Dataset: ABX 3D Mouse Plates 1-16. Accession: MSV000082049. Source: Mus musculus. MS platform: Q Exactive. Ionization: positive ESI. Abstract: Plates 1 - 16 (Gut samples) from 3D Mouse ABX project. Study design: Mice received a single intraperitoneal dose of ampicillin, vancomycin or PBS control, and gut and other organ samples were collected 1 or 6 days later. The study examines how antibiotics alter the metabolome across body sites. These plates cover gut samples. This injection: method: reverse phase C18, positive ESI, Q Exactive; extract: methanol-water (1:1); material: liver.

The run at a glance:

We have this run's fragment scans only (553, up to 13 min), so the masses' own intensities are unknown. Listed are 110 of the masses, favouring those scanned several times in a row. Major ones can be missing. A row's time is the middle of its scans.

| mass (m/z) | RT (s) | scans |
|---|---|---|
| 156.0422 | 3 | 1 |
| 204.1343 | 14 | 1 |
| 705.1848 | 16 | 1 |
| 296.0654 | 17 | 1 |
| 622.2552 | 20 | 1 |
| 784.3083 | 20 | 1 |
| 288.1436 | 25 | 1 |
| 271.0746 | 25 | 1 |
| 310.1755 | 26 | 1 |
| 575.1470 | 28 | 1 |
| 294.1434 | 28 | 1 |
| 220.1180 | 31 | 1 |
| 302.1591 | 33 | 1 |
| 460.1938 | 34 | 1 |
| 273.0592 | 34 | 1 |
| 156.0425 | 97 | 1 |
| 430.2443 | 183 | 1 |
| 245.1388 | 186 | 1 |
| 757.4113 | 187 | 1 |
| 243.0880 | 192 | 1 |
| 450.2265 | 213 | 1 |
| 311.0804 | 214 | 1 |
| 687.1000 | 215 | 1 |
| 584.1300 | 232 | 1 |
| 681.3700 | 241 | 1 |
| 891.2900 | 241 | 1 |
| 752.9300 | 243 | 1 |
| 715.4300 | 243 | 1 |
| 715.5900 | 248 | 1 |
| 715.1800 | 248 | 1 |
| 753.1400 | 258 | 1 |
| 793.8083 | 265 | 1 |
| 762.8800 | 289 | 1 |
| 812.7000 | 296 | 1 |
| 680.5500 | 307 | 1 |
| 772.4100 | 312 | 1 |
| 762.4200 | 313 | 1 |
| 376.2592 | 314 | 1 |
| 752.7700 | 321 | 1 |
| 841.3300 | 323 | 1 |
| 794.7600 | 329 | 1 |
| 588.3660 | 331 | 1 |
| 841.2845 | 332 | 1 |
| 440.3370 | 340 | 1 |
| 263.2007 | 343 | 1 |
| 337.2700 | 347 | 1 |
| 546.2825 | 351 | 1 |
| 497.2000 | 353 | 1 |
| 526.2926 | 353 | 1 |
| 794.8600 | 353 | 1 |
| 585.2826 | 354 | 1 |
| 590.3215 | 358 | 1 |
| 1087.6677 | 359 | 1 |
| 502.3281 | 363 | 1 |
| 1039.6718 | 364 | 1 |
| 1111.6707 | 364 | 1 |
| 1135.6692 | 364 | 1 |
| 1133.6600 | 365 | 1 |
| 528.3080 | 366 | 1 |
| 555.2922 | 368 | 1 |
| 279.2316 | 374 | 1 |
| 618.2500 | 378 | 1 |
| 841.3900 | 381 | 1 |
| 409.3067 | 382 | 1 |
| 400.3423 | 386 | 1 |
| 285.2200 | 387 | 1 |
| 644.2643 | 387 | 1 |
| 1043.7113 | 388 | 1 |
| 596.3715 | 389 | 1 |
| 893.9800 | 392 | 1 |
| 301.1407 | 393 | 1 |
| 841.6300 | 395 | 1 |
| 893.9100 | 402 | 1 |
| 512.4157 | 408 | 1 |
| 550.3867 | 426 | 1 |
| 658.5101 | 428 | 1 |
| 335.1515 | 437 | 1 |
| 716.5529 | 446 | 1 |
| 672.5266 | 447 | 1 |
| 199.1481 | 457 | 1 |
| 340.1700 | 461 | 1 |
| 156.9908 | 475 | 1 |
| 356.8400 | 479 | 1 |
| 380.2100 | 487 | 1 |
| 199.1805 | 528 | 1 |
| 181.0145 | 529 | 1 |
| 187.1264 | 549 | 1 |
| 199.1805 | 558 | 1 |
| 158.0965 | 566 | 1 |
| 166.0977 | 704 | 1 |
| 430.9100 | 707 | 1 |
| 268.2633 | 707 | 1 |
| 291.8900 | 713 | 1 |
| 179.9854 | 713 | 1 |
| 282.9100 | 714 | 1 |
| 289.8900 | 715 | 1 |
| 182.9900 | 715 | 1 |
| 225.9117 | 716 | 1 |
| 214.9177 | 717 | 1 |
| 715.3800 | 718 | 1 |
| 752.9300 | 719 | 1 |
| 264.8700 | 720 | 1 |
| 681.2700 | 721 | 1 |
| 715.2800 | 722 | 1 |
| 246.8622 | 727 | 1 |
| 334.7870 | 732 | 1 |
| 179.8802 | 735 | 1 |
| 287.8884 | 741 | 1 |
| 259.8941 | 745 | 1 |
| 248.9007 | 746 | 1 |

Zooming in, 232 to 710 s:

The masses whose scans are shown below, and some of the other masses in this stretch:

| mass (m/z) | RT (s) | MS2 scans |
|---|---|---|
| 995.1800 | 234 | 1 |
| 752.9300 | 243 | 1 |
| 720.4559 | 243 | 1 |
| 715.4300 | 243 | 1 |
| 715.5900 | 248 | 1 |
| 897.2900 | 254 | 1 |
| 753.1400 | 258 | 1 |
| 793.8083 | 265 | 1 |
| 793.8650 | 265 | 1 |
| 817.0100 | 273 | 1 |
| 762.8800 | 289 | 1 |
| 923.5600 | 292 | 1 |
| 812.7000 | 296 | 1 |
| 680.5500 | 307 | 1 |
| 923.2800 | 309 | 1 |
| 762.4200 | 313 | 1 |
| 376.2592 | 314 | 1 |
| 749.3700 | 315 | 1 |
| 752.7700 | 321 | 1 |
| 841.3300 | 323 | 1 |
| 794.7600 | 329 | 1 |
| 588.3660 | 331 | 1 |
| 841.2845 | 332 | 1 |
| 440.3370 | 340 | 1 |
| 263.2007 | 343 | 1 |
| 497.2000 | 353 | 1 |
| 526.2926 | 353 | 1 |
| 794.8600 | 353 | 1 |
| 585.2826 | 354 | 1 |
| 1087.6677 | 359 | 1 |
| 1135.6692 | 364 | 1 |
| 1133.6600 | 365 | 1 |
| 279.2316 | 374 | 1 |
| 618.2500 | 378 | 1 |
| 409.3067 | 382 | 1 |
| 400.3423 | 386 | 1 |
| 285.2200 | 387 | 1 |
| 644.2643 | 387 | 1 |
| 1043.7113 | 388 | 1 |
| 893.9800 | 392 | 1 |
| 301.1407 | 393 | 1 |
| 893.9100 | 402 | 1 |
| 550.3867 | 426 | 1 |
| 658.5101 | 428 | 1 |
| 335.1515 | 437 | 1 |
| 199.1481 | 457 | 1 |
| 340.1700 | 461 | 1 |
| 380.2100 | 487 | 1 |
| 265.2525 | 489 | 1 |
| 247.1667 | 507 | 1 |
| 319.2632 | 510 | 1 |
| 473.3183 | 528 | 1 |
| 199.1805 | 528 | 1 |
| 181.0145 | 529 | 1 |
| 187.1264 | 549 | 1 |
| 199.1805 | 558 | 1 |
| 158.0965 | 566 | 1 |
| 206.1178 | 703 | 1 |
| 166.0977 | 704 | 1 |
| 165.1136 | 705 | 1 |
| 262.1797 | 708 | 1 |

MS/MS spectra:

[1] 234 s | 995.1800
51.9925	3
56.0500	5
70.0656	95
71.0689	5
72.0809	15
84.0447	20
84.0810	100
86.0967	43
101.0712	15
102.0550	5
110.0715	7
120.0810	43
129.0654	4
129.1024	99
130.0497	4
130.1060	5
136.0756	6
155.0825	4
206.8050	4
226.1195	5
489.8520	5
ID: Small ions: 129.1024 C6H13N2O+, 120.0810 C8H10N+, 101.0712 C4H9N2O+, 86.0967 C5H12N+, 84.0810 C5H10N+, 84.0447 C4H6NO+, 72.0809 C4H10N+, 70.0656 C4H8N+. Often a marker: 120.0810 (phenylalanine immonium), 86.0967 (leucine or isoleucine immonium), 84.0810 (lysine or pipecolate immonium); isomers are possible.

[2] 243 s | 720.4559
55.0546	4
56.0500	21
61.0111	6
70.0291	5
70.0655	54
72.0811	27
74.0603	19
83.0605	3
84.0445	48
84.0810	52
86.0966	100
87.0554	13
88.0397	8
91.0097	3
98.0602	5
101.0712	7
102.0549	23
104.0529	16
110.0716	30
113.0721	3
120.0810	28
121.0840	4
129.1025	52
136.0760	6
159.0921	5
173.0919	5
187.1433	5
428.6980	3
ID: Small ions: 136.0760 C8H10NO+, 129.1025 C6H13N2O+, 120.0810 C8H10N+, 102.0549 C4H8NO2+, 101.0712 C4H9N2O+, 88.0397 C3H6NO2+, 87.0554 C3H7N2O+, 86.0966 C5H12N+, 84.0810 C5H10N+, 84.0445 C4H6NO+, 74.0603 C3H8NO+, 72.0811 C4H10N+, 70.0655 C4H8N+, 56.0500 C3H6N+. Often a marker: 120.0810 (phenylalanine immonium), 86.0966 (leucine or isoleucine immonium), 84.0810 (lysine or pipecolate immonium); isomers are possible.

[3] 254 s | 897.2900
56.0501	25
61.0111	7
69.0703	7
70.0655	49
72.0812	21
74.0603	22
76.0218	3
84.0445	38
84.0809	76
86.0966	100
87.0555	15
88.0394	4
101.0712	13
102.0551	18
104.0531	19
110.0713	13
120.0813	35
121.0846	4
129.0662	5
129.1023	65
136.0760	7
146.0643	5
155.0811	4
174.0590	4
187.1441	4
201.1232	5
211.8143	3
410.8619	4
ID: Small ions: 136.0760 C8H10NO+, 129.1023 C6H13N2O+, 129.0662 C5H9N2O2+, 120.0813 C8H10N+, 110.0713 C5H8N3+, 102.0551 C4H8NO2+, 101.0712 C4H9N2O+, 87.0555 C3H7N2O+, 86.0966 C5H12N+, 84.0809 C5H10N+, 84.0445 C4H6NO+, 74.0603 C3H8NO+, 72.0812 C4H10N+, 70.0655 C4H8N+, 69.0703 C5H9+, 56.0501 C3H6N+. Often a marker: 120.0813 (phenylalanine immonium), 86.0966 (leucine or isoleucine immonium), 84.0809 (lysine or pipecolate immonium); isomers are possible.

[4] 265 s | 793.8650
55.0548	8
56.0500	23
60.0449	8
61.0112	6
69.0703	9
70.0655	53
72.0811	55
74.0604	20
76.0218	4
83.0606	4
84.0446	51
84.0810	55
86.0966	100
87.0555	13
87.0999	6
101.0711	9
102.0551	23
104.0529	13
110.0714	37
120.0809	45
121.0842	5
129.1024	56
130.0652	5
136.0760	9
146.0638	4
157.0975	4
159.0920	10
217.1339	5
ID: Small ions: 159.0920 C10H11N2+, 136.0760 C8H10NO+, 129.1024 C6H13N2O+, 120.0809 C8H10N+, 110.0714 C5H8N3+, 102.0551 C4H8NO2+, 101.0711 C4H9N2O+, 87.0555 C3H7N2O+, 86.0966 C5H12N+, 84.0810 C5H10N+, 84.0446 C4H6NO+, 74.0604 C3H8NO+, 72.0811 C4H10N+, 70.0655 C4H8N+, 69.0703 C5H9+, 60.0449 C2H6NO+, 56.0500 C3H6N+, 55.0548 C4H7+. Often a marker: 120.0809 (phenylalanine immonium), 110.0714 (histidine immonium), 86.0966 (leucine or isoleucine immonium); isomers are possible.

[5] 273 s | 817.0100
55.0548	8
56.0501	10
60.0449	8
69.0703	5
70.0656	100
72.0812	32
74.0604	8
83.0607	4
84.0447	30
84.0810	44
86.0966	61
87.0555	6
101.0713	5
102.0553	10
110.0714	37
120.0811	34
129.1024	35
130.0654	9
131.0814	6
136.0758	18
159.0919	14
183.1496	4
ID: Small ions: 159.0919 C10H11N2+, 136.0758 C8H10NO+, 131.0814 C5H11N2O2+, 130.0654 C9H8N+, 129.1024 C6H13N2O+, 120.0811 C8H10N+, 110.0714 C5H8N3+, 102.0553 C4H8NO2+, 101.0713 C4H9N2O+, 87.0555 C3H7N2O+, 86.0966 C5H12N+, 84.0810 C5H10N+, 84.0447 C4H6NO+, 74.0604 C3H8NO+, 72.0812 C4H10N+, 70.0656 C4H8N+, 60.0449 C2H6NO+, 56.0501 C3H6N+, 55.0548 C4H7+. Often a marker: 136.0758 (tyrosine immonium), 120.0811 (phenylalanine immonium), 110.0714 (histidine immonium); isomers are possible.

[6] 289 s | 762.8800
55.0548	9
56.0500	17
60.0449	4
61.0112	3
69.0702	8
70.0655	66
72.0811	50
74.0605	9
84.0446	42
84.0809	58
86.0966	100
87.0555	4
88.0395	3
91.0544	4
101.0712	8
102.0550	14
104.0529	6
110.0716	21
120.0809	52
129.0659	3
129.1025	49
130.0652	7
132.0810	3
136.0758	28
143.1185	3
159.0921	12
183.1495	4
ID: Small ions: 159.0921 C10H11N2+, 136.0758 C8H10NO+, 130.0652 C9H8N+, 129.1025 C6H13N2O+, 120.0809 C8H10N+, 102.0550 C4H8NO2+, 101.0712 C4H9N2O+, 86.0966 C5H12N+, 84.0809 C5H10N+, 84.0446 C4H6NO+, 74.0605 C3H8NO+, 72.0811 C4H10N+, 70.0655 C4H8N+, 69.0702 C5H9+, 56.0500 C3H6N+, 55.0548 C4H7+. Often a marker: 136.0758 (tyrosine immonium), 120.0809 (phenylalanine immonium), 86.0966 (leucine or isoleucine immonium); isomers are possible.

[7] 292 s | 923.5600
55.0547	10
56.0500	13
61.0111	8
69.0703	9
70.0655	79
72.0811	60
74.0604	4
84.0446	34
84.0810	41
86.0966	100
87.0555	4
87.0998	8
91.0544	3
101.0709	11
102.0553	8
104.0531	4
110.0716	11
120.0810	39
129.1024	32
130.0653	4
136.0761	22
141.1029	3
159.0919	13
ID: Small ions: 159.0919 C10H11N2+, 136.0761 C8H10NO+, 129.1024 C6H13N2O+, 120.0810 C8H10N+, 102.0553 C4H8NO2+, 101.0709 C4H9N2O+, 86.0966 C5H12N+, 84.0810 C5H10N+, 84.0446 C4H6NO+, 72.0811 C4H10N+, 70.0655 C4H8N+, 69.0703 C5H9+, 56.0500 C3H6N+, 55.0547 C4H7+. Often a marker: 136.0761 (tyrosine immonium), 120.0810 (phenylalanine immonium), 86.0966 (leucine or isoleucine immonium); isomers are possible.

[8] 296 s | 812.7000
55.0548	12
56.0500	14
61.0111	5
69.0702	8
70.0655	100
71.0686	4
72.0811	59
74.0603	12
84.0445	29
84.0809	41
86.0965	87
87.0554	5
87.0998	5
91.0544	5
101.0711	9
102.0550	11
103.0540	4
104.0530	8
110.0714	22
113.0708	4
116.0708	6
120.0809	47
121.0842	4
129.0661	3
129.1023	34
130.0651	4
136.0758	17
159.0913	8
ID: Small ions: 159.0913 C10H11N2+, 136.0758 C8H10NO+, 129.1023 C6H13N2O+, 120.0809 C8H10N+, 116.0708 C5H10NO2+, 110.0714 C5H8N3+, 102.0550 C4H8NO2+, 101.0711 C4H9N2O+, 87.0554 C3H7N2O+, 86.0965 C5H12N+, 84.0809 C5H10N+, 84.0445 C4H6NO+, 74.0603 C3H8NO+, 72.0811 C4H10N+, 70.0655 C4H8N+, 69.0702 C5H9+, 56.0500 C3H6N+, 55.0548 C4H7+. Often a marker: 136.0758 (tyrosine immonium), 120.0809 (phenylalanine immonium), 110.0714 (histidine immonium); isomers are possible.

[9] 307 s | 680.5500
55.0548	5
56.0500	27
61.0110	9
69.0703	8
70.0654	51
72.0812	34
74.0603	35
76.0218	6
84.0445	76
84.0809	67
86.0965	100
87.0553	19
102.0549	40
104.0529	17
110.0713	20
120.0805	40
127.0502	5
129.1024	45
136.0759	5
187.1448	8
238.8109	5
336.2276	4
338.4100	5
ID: Small ions: 136.0759 C8H10NO+, 129.1024 C6H13N2O+, 120.0805 C8H10N+, 110.0713 C5H8N3+, 102.0549 C4H8NO2+, 87.0553 C3H7N2O+, 86.0965 C5H12N+, 84.0809 C5H10N+, 84.0445 C4H6NO+, 74.0603 C3H8NO+, 72.0812 C4H10N+, 70.0654 C4H8N+, 69.0703 C5H9+, 56.0500 C3H6N+. Often a marker: 120.0805 (phenylalanine immonium), 110.0713 (histidine immonium), 86.0965 (leucine or isoleucine immonium); isomers are possible.

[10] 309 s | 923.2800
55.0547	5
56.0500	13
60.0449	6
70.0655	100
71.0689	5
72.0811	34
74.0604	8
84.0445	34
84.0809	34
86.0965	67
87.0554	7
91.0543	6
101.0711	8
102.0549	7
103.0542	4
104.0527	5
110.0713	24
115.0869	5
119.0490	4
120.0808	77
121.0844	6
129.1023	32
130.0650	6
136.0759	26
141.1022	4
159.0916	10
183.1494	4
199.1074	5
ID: Small ions: 159.0916 C10H11N2+, 136.0759 C8H10NO+, 130.0650 C9H8N+, 129.1023 C6H13N2O+, 120.0808 C8H10N+, 110.0713 C5H8N3+, 102.0549 C4H8NO2+, 101.0711 C4H9N2O+, 91.0543 C7H7+, 87.0554 C3H7N2O+, 86.0965 C5H12N+, 84.0809 C5H10N+, 84.0445 C4H6NO+, 74.0604 C3H8NO+, 72.0811 C4H10N+, 70.0655 C4H8N+, 60.0449 C2H6NO+, 56.0500 C3H6N+, 55.0547 C4H7+. Often a marker: 136.0759 (tyrosine immonium), 120.0808 (phenylalanine immonium), 110.0713 (histidine immonium); isomers are possible.

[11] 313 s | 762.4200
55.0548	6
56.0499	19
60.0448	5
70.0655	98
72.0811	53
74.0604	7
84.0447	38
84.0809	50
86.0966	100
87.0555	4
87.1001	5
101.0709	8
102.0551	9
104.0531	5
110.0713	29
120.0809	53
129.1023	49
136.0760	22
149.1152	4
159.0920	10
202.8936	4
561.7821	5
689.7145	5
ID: Small ions: 159.0920 C10H11N2+, 136.0760 C8H10NO+, 129.1023 C6H13N2O+, 120.0809 C8H10N+, 110.0713 C5H8N3+, 102.0551 C4H8NO2+, 101.0709 C4H9N2O+, 86.0966 C5H12N+, 84.0809 C5H10N+, 84.0447 C4H6NO+, 74.0604 C3H8NO+, 72.0811 C4H10N+, 70.0655 C4H8N+, 60.0448 C2H6NO+, 56.0499 C3H6N+, 55.0548 C4H7+. Often a marker: 136.0760 (tyrosine immonium), 120.0809 (phenylalanine immonium), 110.0713 (histidine immonium); isomers are possible.

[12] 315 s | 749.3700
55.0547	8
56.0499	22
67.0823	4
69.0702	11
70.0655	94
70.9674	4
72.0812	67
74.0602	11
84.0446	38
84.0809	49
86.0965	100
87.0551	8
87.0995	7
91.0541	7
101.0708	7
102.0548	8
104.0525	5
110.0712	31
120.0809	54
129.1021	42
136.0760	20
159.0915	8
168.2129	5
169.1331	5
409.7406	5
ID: Small ions: 159.0915 C10H11N2+, 136.0760 C8H10NO+, 120.0809 C8H10N+, 110.0712 C5H8N3+, 102.0548 C4H8NO2+, 101.0708 C4H9N2O+, 91.0541 C7H7+, 87.0551 C3H7N2O+, 86.0965 C5H12N+, 84.0809 C5H10N+, 84.0446 C4H6NO+, 74.0602 C3H8NO+, 72.0812 C4H10N+, 70.0655 C4H8N+, 69.0702 C5H9+, 56.0499 C3H6N+, 55.0547 C4H7+. Often a marker: 136.0760 (tyrosine immonium), 120.0809 (phenylalanine immonium), 110.0712 (histidine immonium); isomers are possible.

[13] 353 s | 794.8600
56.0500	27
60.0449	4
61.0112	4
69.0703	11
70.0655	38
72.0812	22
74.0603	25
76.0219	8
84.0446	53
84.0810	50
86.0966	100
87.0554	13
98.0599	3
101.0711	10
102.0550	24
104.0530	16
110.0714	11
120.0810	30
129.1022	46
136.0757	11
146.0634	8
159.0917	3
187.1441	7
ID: Small ions: 136.0757 C8H10NO+, 129.1022 C6H13N2O+, 120.0810 C8H10N+, 110.0714 C5H8N3+, 102.0550 C4H8NO2+, 101.0711 C4H9N2O+, 87.0554 C3H7N2O+, 86.0966 C5H12N+, 84.0810 C5H10N+, 84.0446 C4H6NO+, 74.0603 C3H8NO+, 72.0812 C4H10N+, 70.0655 C4H8N+, 69.0703 C5H9+, 56.0500 C3H6N+. Often a marker: 120.0810 (phenylalanine immonium), 86.0966 (leucine or isoleucine immonium), 84.0810 (lysine or pipecolate immonium); isomers are possible.

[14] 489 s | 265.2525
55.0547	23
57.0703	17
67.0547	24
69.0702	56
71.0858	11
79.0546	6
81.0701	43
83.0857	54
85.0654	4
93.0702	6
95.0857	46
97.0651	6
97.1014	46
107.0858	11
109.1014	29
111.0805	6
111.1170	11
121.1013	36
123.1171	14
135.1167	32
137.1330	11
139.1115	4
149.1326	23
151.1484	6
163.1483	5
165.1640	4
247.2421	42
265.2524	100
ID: Lipid FA 18:1 (C18H34O2, [M+H-H2O]+), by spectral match. Compound class: fatty acid.
Annotated peaks: 265.2524 precursor; 247.2421 C18H31+; 165.1640 C12H21+; 163.1483 C12H19+; 151.1484 C11H19+; 149.1326 C11H17+; 139.1115 C9H15O+; 137.1330 C10H17+; 135.1167 C10H15+; 123.1171 C9H15+; 121.1013 C9H13+; 111.1170 C8H15+; 111.0805 C7H11O+; 109.1014 C8H13+; 107.0858 C8H11+; 97.1014 C7H13+; 97.0651 C6H9O+; 95.0857 C7H11+; 93.0702 C7H9+; 85.0654 C5H9O+; 83.0857 C6H11+; 81.0701 C6H9+; 79.0546 C6H7+; 71.0858 C5H11+; 69.0702 C5H9+; 67.0547 C5H7+; 57.0703 C4H9+; 55.0547 C4H7+

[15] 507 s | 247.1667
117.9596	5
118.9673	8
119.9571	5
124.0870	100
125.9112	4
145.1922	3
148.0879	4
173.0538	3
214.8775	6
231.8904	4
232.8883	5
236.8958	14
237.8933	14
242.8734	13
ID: The ion is C12H19N6+. (p = 0.97).
Annotated peaks: 124.0870 C6H10N3+

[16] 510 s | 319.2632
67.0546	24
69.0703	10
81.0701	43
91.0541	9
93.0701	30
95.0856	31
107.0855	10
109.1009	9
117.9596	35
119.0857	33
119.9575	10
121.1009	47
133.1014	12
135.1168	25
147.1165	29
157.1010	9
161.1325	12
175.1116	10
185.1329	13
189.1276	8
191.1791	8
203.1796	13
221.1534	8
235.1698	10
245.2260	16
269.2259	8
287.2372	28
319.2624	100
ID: The ion is C21H35O2+. (p = 1.00).
Annotated peaks: 319.2624 precursor; 287.2372 C20H31O+; 269.2259 C20H29+; 245.2260 C18H29+; 235.1698 C15H23O2+; 221.1534 C14H21O2+; 203.1796 C15H23+; 191.1791 C14H23+; 189.1276 C13H17O+; 175.1116 C12H15O+; 161.1325 C12H17+; 157.1010 C12H13+; 147.1165 C11H15+; 135.1168 C10H15+; 133.1014 C10H13+; 121.1009 C9H13+; 119.0857 C9H11+; 109.1009 C8H13+; 107.0855 C8H11+; 95.0856 C7H11+; 93.0701 C7H9+; 91.0541 C7H7+; 81.0701 C6H9+; 69.0703 C5H9+; 67.0546 C5H7+

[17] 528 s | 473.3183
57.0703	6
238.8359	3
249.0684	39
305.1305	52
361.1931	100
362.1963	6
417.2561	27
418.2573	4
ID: Ion C29H46O3P+, likely [M+H]+ of C29H45O3P; structure open. (p = 0.93). Likely class: Benzene and substituted derivatives.
Annotated peaks: 417.2561 C25H38O3P+; 361.1931 C21H30O3P+; 305.1305 C17H22O3P+; 249.0684 C13H14O3P+; 57.0703 C4H9+
Possible structures for C29H45O3P [M+H]+ (probability): CC(C)(C)c1ccc(OP(C)(=O)Oc2ccc(C(C)(C)C)cc2C(C)(C)C)c(C(C)(C)C)c1 0.25; bis(2,4-ditert-butylphenyl) methyl phosphite, COP(Oc1ccc(C(C)(C)C)cc1C(C)(C)C)Oc1ccc(C(C)(C)C)cc1C(C)(C)C 0.14; Cc1cc(C(C)(C)C)c(OP(O)Oc2ccc(C(C)(C)C)cc2C(C)(C)C)c(C(C)(C)C)c1 0.11; other 0.50

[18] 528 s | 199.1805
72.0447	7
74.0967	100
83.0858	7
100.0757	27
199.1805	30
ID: Ion C11H23N2O+, likely [M+H]+ of C11H22N2O; structure open. (p = 0.96). Likely class: Organic carbonic acids and derivatives.
Annotated peaks: 199.1805 precursor; 100.0757 C5H10NO+; 83.0858 C6H11+; 74.0967 C4H12N+; 72.0447 C3H6NO+
Possible structures for C11H22N2O [M+H]+ (probability): 3-cyclohexyl-1,1-diethylurea, CCN(CC)C(=O)NC1CCCCC1 0.20; other 0.80

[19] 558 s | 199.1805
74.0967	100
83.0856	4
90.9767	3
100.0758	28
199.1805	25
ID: Ion C11H23N2O+, likely [M+H]+ of C11H22N2O; structure open. (p = 0.96). Likely class: Organic carbonic acids and derivatives.
Annotated peaks: 199.1805 precursor; 100.0758 C5H10NO+; 74.0967 C4H12N+
Possible structures for C11H22N2O [M+H]+ (probability): 3-cyclohexyl-1,1-diethylurea, CCN(CC)C(=O)NC1CCCCC1 0.20; other 0.80

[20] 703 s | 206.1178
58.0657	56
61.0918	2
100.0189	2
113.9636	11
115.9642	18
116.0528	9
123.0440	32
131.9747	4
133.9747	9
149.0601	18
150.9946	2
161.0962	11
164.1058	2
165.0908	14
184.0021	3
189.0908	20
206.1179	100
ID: The ion is C12H16NO2+. (p = 0.99).
Annotated peaks: 206.1179 precursor; 189.0908 C12H13O2+; 165.0908 C10H13O2+; 161.0962 C11H13O+; 149.0601 C9H9O2+; 123.0440 C7H7O2+; 58.0657 C3H8N+

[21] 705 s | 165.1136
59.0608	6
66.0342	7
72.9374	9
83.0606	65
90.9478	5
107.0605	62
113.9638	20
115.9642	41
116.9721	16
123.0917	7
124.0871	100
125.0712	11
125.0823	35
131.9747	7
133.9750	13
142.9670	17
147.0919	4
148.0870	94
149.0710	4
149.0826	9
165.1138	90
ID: The ion is C8H13N4+. (p = 1.00).
Annotated peaks: 165.1138 precursor; 149.0826 C7H9N4+; 148.0870 C8H10N3+; 125.0823 C5H9N4+; 124.0871 C6H10N3+; 123.0917 C7H11N2+; 107.0605 C6H7N2+; 83.0606 C4H7N2+; 66.0342 C4H4N+; 59.0608 C2H7N2+

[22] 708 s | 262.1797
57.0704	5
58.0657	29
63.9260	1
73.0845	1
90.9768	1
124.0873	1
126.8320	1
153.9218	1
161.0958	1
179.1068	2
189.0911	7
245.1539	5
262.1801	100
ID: The ion is C16H24NO2+. (p = 1.00).
Annotated peaks: 262.1801 precursor; 245.1539 C16H21O2+; 189.0911 C12H13O2+; 179.1068 C11H15O2+; 161.0958 C11H13O+; 58.0657 C3H8N+; 57.0704 C4H9+

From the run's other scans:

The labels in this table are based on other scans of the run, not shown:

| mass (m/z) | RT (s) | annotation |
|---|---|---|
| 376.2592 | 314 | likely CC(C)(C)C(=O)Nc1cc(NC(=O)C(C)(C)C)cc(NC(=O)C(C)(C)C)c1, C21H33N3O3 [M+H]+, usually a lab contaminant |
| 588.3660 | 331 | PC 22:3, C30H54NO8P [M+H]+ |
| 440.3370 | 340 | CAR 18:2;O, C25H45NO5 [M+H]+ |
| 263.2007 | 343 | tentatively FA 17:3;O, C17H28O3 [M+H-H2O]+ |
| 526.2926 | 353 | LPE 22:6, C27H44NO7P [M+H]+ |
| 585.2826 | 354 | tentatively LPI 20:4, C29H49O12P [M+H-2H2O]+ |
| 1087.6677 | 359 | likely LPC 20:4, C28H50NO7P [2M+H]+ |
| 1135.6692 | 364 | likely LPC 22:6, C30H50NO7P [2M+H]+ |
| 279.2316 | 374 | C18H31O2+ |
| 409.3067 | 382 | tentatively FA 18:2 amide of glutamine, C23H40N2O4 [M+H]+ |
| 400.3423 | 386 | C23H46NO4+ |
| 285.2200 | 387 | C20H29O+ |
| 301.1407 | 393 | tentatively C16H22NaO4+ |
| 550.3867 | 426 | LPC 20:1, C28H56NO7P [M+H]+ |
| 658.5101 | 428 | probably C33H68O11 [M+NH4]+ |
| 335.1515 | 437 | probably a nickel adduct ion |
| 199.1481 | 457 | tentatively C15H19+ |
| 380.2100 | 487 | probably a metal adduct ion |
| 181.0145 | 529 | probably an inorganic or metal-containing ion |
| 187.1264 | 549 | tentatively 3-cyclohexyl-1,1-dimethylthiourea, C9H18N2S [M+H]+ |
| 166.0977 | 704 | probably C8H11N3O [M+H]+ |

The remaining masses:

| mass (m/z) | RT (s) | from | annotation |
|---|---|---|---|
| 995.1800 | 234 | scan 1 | unknown |
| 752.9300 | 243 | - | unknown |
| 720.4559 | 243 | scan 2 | unknown |
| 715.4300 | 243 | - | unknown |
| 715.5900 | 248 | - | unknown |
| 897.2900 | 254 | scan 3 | unknown |
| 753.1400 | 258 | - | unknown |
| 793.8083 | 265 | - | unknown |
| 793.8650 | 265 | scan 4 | unknown |
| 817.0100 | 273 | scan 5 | unknown |
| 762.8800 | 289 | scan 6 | unknown |
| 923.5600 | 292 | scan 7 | unknown |
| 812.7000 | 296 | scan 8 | unknown |
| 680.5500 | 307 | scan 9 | unknown |
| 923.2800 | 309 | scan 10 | unknown |
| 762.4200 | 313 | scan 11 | unknown |
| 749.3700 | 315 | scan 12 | unknown |
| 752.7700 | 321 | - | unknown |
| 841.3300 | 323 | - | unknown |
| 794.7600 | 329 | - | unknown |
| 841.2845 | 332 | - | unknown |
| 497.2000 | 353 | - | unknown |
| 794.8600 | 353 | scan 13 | unknown |
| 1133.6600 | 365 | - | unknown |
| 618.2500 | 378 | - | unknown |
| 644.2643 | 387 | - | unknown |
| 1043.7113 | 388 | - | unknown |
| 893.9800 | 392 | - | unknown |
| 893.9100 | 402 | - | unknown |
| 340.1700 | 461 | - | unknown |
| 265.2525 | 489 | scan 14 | putatively FA 18:1, C18H34O2 [M+H-H2O]+ |
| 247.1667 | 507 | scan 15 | C12H19N6+ |
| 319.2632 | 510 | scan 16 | C21H35O2+ |
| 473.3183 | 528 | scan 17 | probably C29H45O3P [M+H]+ |
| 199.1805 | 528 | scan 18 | probably C11H22N2O [M+H]+ |
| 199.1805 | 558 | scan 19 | probably C11H22N2O [M+H]+ |
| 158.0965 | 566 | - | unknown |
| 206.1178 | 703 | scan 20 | C12H16NO2+ |
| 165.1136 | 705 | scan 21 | C8H13N4+ |
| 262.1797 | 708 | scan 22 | C16H24NO2+ |